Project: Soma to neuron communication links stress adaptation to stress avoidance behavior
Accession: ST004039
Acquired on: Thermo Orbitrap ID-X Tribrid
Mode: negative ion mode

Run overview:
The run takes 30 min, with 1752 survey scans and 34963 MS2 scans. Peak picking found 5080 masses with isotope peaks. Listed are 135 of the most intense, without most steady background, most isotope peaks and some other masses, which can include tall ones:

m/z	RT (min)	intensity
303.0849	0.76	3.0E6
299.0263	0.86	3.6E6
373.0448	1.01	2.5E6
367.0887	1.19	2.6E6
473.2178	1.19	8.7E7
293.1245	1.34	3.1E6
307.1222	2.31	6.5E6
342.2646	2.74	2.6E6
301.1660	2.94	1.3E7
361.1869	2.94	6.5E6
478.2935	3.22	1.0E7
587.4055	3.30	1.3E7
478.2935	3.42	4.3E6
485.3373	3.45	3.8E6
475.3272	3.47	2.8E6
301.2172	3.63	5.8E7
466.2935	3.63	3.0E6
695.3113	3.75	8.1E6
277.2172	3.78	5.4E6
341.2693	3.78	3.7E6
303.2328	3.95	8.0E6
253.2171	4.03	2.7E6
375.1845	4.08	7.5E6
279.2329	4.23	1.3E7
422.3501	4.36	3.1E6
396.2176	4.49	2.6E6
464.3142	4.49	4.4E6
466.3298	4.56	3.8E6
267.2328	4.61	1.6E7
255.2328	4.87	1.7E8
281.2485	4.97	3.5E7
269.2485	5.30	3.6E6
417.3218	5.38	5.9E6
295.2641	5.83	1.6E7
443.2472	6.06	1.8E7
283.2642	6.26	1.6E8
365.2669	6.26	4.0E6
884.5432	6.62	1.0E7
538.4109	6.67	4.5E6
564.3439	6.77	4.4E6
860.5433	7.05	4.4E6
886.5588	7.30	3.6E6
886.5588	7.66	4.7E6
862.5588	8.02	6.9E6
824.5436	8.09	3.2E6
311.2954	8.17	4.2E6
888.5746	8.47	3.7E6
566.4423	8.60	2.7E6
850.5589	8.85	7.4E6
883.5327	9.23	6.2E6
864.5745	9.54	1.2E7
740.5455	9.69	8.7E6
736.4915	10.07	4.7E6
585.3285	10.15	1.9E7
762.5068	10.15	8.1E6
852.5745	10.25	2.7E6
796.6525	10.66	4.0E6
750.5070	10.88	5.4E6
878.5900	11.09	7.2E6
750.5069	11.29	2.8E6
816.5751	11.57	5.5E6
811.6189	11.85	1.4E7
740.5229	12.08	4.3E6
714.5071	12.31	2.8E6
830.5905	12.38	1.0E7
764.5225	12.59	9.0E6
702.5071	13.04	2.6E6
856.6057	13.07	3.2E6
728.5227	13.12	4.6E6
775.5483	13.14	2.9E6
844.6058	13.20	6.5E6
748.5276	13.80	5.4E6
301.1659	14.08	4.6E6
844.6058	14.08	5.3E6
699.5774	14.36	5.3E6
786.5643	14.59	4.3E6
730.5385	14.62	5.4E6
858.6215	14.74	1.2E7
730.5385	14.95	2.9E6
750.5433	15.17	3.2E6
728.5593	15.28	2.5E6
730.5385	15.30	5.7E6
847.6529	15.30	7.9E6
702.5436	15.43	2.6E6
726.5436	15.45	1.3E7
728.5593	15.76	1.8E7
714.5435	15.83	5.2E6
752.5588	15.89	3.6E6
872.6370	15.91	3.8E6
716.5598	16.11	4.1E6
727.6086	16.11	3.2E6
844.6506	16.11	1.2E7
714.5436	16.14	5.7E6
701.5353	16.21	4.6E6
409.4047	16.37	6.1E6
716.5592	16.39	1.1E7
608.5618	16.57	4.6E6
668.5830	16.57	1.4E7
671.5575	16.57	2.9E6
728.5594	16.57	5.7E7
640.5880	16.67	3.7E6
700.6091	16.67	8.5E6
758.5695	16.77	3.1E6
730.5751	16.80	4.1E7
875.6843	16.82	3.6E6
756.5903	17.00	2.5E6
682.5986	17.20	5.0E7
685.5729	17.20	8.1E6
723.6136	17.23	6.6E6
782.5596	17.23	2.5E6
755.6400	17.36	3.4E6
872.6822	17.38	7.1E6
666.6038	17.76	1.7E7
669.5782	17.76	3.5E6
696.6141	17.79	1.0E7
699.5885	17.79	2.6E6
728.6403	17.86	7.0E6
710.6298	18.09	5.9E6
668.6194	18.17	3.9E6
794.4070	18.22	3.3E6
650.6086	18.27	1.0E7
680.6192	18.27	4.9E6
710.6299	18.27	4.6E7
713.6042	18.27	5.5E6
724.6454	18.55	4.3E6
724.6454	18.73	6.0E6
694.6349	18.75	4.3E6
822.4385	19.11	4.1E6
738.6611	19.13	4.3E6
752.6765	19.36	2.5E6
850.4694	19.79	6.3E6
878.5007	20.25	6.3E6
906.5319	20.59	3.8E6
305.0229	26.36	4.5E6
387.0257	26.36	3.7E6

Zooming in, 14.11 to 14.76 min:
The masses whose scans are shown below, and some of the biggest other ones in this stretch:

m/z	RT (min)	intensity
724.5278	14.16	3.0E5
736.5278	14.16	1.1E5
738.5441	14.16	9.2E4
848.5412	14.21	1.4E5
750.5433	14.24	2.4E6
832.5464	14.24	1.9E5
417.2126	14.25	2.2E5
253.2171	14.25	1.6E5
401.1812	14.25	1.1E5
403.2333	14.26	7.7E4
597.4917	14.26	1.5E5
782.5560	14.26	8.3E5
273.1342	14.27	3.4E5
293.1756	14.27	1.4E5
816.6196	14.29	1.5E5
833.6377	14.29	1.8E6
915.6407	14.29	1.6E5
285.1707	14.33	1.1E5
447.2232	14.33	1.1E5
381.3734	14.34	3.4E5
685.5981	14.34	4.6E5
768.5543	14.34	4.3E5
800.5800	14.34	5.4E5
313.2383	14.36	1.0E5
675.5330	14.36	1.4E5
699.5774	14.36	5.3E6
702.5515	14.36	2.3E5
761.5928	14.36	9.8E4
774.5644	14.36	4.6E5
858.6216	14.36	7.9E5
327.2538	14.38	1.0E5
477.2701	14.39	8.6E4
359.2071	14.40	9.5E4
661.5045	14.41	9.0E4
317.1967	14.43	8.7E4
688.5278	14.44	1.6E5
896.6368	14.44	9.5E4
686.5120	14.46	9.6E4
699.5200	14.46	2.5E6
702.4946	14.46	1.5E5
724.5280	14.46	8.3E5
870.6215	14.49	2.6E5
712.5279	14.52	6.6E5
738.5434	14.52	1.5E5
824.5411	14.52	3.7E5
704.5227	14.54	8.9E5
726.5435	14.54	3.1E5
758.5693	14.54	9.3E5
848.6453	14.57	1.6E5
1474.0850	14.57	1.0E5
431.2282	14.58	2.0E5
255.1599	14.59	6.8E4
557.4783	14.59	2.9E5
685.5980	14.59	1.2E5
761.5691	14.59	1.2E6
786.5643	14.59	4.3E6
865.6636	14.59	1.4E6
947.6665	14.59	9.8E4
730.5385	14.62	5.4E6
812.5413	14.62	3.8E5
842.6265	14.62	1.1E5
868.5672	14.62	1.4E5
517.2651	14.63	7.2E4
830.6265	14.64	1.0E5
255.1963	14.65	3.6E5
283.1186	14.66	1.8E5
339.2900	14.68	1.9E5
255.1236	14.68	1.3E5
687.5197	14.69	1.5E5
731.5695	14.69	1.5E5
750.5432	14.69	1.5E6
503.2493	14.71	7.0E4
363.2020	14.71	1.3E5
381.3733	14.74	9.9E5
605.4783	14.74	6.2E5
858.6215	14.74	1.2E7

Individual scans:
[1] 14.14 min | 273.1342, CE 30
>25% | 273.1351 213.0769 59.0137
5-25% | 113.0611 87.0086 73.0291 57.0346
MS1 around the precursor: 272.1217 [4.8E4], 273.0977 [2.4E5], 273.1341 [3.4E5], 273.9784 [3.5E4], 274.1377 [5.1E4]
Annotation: Composition C13H21O6-; not identified further.
Fragment ions: 57.0346: C3H5O- | 59.0137: C2H3O2- | 73.0291: C3H5O2- | 87.0086: C3H3O3- | 113.0611: C6H9O2- | 213.0769: C10H13O5- (C3H8O lost) | 273.1351: precursor

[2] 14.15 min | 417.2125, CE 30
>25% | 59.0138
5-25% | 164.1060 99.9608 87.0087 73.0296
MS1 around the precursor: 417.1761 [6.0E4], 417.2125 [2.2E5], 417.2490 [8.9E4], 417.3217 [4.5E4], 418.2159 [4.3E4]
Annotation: Composition C20H33O9-; not identified further.
Fragment ions: 59.0138: C2H3O2- | 73.0296: C3H5O2- | 87.0087: C3H3O3-

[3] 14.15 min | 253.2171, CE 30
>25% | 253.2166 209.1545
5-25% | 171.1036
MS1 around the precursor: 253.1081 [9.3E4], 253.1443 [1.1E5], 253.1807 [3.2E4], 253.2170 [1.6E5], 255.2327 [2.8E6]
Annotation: Composition C16H29O2-; not identified further. Class: Fatty Acyls. May be an in-source fragment.
Fragment ions: 209.1545: C13H21O2- (C3H8 lost) | 253.2166: precursor

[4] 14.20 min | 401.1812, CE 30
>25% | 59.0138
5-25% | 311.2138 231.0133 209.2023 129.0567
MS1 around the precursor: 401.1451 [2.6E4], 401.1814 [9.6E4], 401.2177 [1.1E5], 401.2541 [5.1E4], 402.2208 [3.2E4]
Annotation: Composition C19H29O9-; not identified further. This scan alone may not settle the call. The spectrum may be mixed.
Fragment ions: 59.0138: C2H3O2- | 129.0567: C6H9O3-

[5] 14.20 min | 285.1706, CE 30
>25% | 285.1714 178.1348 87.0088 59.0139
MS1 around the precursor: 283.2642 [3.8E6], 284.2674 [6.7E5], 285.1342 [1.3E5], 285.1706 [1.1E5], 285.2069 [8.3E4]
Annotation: Best ion formula, uncertain: C15H25O5-. The spectrum may be mixed.
Fragment ions: 59.0139: C2H3O2- | 87.0088: C3H3O3- | 285.1714: precursor

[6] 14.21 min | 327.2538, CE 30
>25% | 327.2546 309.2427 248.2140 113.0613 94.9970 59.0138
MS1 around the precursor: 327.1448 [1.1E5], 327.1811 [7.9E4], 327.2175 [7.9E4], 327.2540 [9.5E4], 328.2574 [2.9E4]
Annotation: Composition C19H35O4-; not identified further.
Fragment ions: 59.0138: C2H3O2- | 113.0613: C6H9O2- | 248.2140: C17H28O-• | 309.2427: C19H33O3- (H2O lost) | 327.2546: precursor

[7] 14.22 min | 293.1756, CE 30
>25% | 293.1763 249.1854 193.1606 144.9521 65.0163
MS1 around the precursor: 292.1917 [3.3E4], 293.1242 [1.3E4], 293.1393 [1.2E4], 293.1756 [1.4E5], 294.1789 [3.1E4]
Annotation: Likely formula C17H26O4 ([M-H]-, ion C17H25O4-).
Possible structures for C17H26O4 [M-H]- (probability): 9% CC(C(=O)O)C(=O)OC1(C(C)C)C2CC3CC(C2)CC1C3 | 3% CC(C(=O)O)C(=O)OC1(C(C)C)CC2CC1C1CCCC21 | 88% other
Fragment ions: 193.1606: C13H21O- | 249.1854: C16H25O2- (CO2 lost) | 293.1763: precursor

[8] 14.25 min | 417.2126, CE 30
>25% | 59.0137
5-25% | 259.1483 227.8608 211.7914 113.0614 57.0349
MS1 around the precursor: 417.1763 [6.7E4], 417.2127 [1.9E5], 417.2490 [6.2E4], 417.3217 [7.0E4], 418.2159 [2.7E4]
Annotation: Composition C20H33O9-; not identified further.
Fragment ions: 57.0349: C3H5O- | 59.0137: C2H3O2- | 113.0614: C6H9O2-

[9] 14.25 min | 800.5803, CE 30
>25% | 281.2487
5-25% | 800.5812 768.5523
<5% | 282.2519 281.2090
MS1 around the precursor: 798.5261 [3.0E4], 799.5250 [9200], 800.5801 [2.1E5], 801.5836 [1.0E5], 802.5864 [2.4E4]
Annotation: Likely formula C44H84NO9P ([M-H]-, ion C44H83NO9P-). Class: Glycerophospholipids.
Fragment ions: 281.2487: C18H33O2- | 800.5812: precursor

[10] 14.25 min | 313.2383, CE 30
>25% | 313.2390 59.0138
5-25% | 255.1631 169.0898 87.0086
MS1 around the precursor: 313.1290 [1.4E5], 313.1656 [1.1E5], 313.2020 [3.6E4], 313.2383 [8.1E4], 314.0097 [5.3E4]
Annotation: Composition C18H33O4-; not identified further.
Fragment ions: 59.0138: C2H3O2- | 87.0086: C3H3O3- | 313.2390: precursor

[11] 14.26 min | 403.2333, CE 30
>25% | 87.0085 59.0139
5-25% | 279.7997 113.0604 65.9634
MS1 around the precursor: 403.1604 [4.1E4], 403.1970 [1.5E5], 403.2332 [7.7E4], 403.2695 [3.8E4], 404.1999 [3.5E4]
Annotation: Composition C20H35O8-; not identified further.
Fragment ions: 59.0139: C2H3O2- | 87.0085: C3H3O3- | 113.0604: C6H9O2-

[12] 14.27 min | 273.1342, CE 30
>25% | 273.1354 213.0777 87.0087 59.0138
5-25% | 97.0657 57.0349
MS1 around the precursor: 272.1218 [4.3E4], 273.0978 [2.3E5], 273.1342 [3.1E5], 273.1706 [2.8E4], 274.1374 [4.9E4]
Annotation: Composition C13H21O6-; not identified further.
Fragment ions: 57.0349: C3H5O- | 59.0138: C2H3O2- | 87.0087: C3H3O3- | 97.0657: C6H9O- | 213.0777: C10H13O5- (C3H8O lost) | 273.1354: precursor

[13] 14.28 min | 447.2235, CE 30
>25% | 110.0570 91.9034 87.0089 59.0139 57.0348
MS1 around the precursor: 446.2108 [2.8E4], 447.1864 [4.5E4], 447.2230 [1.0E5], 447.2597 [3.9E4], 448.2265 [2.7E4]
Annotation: Composition C21H35O10-; not identified further. Class: Prenol lipids.
Fragment ions: 57.0348: C3H5O- | 59.0139: C2H3O2- | 87.0089: C3H3O3-

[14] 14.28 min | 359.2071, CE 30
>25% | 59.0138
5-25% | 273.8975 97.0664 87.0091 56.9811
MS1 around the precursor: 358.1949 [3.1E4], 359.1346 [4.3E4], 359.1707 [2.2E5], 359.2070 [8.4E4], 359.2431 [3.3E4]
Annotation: Composition C18H31O7-; not identified further.
Fragment ions: 59.0138: C2H3O2- | 87.0091: C3H3O3- | 97.0664: C6H9O-

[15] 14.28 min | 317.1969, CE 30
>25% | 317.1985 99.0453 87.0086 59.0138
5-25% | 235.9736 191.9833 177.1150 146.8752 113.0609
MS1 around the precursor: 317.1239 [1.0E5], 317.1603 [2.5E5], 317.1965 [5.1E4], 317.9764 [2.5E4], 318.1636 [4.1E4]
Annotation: Composition C16H29O6-; not identified further.
Fragment ions: 59.0138: C2H3O2- | 87.0086: C3H3O3- | 99.0453: C5H7O2- | 113.0609: C6H9O2- | 317.1985: precursor

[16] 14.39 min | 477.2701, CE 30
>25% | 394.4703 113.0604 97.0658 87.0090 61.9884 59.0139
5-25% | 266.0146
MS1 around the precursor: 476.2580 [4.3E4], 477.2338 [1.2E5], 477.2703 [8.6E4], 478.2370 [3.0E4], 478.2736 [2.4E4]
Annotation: Composition C23H41O10-; not identified further. Another ion of the same compound would help confirm this.
Fragment ions: 59.0139: C2H3O2- | 87.0090: C3H3O3- | 97.0658: C6H9O- | 113.0604: C6H9O2-

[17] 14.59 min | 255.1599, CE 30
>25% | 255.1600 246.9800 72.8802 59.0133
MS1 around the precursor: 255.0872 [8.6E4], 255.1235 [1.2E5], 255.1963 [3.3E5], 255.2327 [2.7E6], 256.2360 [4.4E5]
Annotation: Best ion formula, uncertain: C14H23O4-. The spectrum may be mixed.

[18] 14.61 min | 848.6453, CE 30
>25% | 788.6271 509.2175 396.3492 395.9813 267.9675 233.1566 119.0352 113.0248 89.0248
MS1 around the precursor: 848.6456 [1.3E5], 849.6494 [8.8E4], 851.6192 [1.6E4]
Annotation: [M+CH3COO]- of HexCer 38:0;O4, C44H87NO10.
Fragment ions: 89.0248: C3H5O3- | 113.0248: C5H5O3- | 119.0352: C4H7O4- | 396.3492: C24H46NO3- | 788.6271: C44H86NO10- (C2H4O2 lost)

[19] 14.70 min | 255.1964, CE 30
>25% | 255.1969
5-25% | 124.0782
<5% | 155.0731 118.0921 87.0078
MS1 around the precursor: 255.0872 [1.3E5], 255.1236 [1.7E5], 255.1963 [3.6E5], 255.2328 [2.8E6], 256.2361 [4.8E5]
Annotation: Best ion formula, uncertain: C15H27O3-. This scan alone may not settle the call. The spectrum may be mixed.

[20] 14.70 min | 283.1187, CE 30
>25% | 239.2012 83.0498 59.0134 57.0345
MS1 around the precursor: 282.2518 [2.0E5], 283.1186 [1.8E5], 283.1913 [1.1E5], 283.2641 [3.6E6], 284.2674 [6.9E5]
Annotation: Likely formula C14H20O6 ([M-H]-, ion C14H19O6-). This scan alone may not settle the call. The spectrum may be mixed.
Fragment ions: 57.0345: C3H5O- | 59.0134: C2H3O2- | 83.0498: C5H7O-

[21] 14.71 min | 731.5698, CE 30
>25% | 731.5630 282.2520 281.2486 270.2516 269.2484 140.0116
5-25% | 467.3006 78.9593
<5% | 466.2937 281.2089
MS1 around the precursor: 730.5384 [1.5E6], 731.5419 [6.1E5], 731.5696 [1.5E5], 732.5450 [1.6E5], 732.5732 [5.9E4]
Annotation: A weak lead: PE-Cer 38:1;O3, C40H81N2O7P, [M-H]-. The spectrum may be mixed.
Fragment ions: 78.9593: O3P- | 140.0116: C2H7NO4P- | 269.2484: C17H33O2- | 281.2486: C18H33O2- | 466.2937: C22H45NO7P- | 731.5630: precursor

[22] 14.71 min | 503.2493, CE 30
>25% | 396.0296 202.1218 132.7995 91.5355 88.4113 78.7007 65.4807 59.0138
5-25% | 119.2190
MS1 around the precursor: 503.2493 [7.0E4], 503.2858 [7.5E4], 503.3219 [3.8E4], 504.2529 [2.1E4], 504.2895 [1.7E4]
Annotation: Best ion formula, uncertain: C24H39O11-. Another ion of the same compound would help confirm this. Much of the strong signal is not assigned to this ion. The spectrum may be mixed.

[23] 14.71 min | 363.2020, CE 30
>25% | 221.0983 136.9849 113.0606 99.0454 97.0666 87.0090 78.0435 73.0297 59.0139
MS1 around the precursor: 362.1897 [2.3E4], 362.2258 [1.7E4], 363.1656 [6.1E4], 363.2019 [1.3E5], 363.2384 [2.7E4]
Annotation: Composition C17H31O8-; not identified further. This scan alone may not settle the call.
Fragment ions: 59.0139: C2H3O2- | 73.0297: C3H5O2- | 87.0090: C3H3O3- | 97.0666: C6H9O- | 99.0454: C5H7O2- | 113.0606: C6H9O2-

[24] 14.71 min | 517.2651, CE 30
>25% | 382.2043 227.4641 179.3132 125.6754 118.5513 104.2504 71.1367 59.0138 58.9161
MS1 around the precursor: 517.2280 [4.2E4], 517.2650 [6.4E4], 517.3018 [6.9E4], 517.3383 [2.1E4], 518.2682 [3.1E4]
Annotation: Best ion formula, uncertain: C25H41O11-. This scan alone may not settle the call. Much of the strong signal is not assigned to this ion. The spectrum may be mixed.

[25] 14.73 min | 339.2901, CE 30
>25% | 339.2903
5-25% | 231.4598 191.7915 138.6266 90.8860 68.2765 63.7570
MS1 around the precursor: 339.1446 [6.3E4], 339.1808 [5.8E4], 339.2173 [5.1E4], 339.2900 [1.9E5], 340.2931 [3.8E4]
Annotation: Best ion formula, uncertain: C21H39O3-. This scan alone may not settle the call. The spectrum may be mixed.

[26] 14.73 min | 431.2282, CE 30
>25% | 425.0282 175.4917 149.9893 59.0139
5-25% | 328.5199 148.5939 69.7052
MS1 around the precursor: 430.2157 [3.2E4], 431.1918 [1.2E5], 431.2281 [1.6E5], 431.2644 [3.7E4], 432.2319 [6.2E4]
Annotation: Composition C21H35O9-; not identified further. This scan alone may not settle the call. Much of the strong signal is not assigned to this ion. The spectrum may be mixed.

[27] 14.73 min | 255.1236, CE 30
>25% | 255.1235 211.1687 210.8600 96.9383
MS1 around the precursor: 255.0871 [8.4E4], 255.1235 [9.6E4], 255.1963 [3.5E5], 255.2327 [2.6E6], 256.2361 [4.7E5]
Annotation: Best ion formula, uncertain: C13H19O5-. This scan alone may not settle the call. The spectrum may be mixed.

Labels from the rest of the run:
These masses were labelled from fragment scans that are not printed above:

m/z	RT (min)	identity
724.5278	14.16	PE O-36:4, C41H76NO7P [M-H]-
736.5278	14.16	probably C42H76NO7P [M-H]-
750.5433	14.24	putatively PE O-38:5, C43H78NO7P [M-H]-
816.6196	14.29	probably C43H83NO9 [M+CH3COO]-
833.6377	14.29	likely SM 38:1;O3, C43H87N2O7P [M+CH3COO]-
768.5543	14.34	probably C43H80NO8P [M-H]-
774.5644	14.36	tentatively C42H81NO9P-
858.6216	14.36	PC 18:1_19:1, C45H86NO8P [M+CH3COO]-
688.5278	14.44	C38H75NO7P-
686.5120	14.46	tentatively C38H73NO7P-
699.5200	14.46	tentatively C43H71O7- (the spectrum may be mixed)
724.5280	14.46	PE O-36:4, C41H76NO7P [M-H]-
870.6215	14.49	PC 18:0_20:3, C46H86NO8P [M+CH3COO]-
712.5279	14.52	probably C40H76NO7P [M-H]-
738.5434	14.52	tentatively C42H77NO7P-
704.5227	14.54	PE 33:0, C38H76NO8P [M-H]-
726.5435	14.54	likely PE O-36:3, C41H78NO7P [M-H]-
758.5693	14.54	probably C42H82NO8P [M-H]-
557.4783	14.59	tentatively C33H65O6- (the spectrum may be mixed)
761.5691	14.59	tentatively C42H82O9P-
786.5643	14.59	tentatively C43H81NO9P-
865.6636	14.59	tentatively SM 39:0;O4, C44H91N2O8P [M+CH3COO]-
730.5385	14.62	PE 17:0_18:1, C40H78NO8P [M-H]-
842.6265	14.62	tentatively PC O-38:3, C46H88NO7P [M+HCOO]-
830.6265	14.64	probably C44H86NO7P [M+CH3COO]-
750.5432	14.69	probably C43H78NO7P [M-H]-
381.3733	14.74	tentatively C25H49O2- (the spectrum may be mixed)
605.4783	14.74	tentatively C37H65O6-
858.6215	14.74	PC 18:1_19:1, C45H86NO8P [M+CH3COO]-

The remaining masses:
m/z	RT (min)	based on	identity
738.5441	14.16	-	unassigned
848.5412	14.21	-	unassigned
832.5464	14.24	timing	probably [M-H+CH3COONa]- of the molecule that gives 750.5433 (putatively PE O-38:5)
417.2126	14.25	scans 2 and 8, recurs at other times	C20H33O9- (perhaps background, or a peak's tail)
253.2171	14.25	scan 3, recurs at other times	C16H29O2- (perhaps background, or a peak's tail)
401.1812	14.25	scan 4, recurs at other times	probably C19H29O9- (the spectrum may be mixed) (perhaps background, or a peak's tail)
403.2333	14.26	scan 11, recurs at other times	C20H35O8- (perhaps background, or a peak's tail)
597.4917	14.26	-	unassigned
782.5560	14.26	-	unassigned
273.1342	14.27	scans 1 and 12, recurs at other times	C13H21O6- (perhaps background, or a peak's tail)
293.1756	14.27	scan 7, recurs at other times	probably C17H26O4 [M-H]- (perhaps background, or a peak's tail)
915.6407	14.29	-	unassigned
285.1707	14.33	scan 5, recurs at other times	tentatively C15H25O5- (the spectrum may be mixed) (perhaps background, or a peak's tail)
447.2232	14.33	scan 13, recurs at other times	C21H35O10- (perhaps background, or a peak's tail)
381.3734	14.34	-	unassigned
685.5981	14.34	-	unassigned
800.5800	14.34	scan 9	probably C44H84NO9P [M-H]-
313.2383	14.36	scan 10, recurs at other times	C18H33O4- (perhaps background, or a peak's tail)
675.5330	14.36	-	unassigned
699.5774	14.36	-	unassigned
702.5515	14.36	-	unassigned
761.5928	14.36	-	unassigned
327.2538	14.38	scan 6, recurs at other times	C19H35O4- (perhaps background, or a peak's tail)
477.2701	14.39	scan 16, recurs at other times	probably C23H41O10- (perhaps background, or a peak's tail)
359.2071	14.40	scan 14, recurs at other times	C18H31O7- (perhaps background, or a peak's tail)
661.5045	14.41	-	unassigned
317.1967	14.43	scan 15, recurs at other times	C16H29O6- (perhaps background, or a peak's tail)
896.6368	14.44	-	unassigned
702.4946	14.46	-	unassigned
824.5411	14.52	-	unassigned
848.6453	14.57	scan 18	HexCer 38:0;O4, C44H87NO10 [M+CH3COO]-
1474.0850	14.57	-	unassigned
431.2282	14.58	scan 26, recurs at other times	probably C21H35O9- (the spectrum may be mixed) (perhaps background, or a peak's tail)
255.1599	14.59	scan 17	tentatively C14H23O4- (the spectrum may be mixed)
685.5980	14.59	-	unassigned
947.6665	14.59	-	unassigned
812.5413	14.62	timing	probably [M-H+CH3COONa]- of the molecule that gives 730.5385 (PE 17:0_18:1)
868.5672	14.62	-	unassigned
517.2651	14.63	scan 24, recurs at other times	tentatively C25H41O11- (the spectrum may be mixed) (perhaps background, or a peak's tail)
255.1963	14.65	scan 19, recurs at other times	tentatively C15H27O3- (the spectrum may be mixed) (perhaps background, or a peak's tail)
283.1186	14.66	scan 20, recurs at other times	probably C14H20O6 [M-H]- (the spectrum may be mixed) (perhaps background, or a peak's tail)
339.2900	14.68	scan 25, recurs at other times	tentatively C21H39O3- (the spectrum may be mixed) (perhaps background, or a peak's tail)
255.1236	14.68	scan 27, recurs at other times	tentatively C13H19O5- (the spectrum may be mixed) (perhaps background, or a peak's tail)
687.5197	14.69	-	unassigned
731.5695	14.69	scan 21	tentatively PE-Cer 38:1;O3, C40H81N2O7P [M-H]- (the spectrum may be mixed)
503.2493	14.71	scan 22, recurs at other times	tentatively C24H39O11- (the spectrum may be mixed) (perhaps background, or a peak's tail)
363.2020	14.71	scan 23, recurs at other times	probably C17H31O8- (perhaps background, or a peak's tail)

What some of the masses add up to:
- At 14.24 min, 2 masses probably come from one molecule, putatively PE O-38:5 (C43H78NO7P): 750.5433 [M-H]- and 832.5464 [M-H+CH3COONa]-.
- At 14.62 min, 2 masses probably come from one molecule, PE 17:0_18:1 (C40H78NO8P): 730.5385 [M-H]- and 812.5413 [M-H+CH3COONa]-.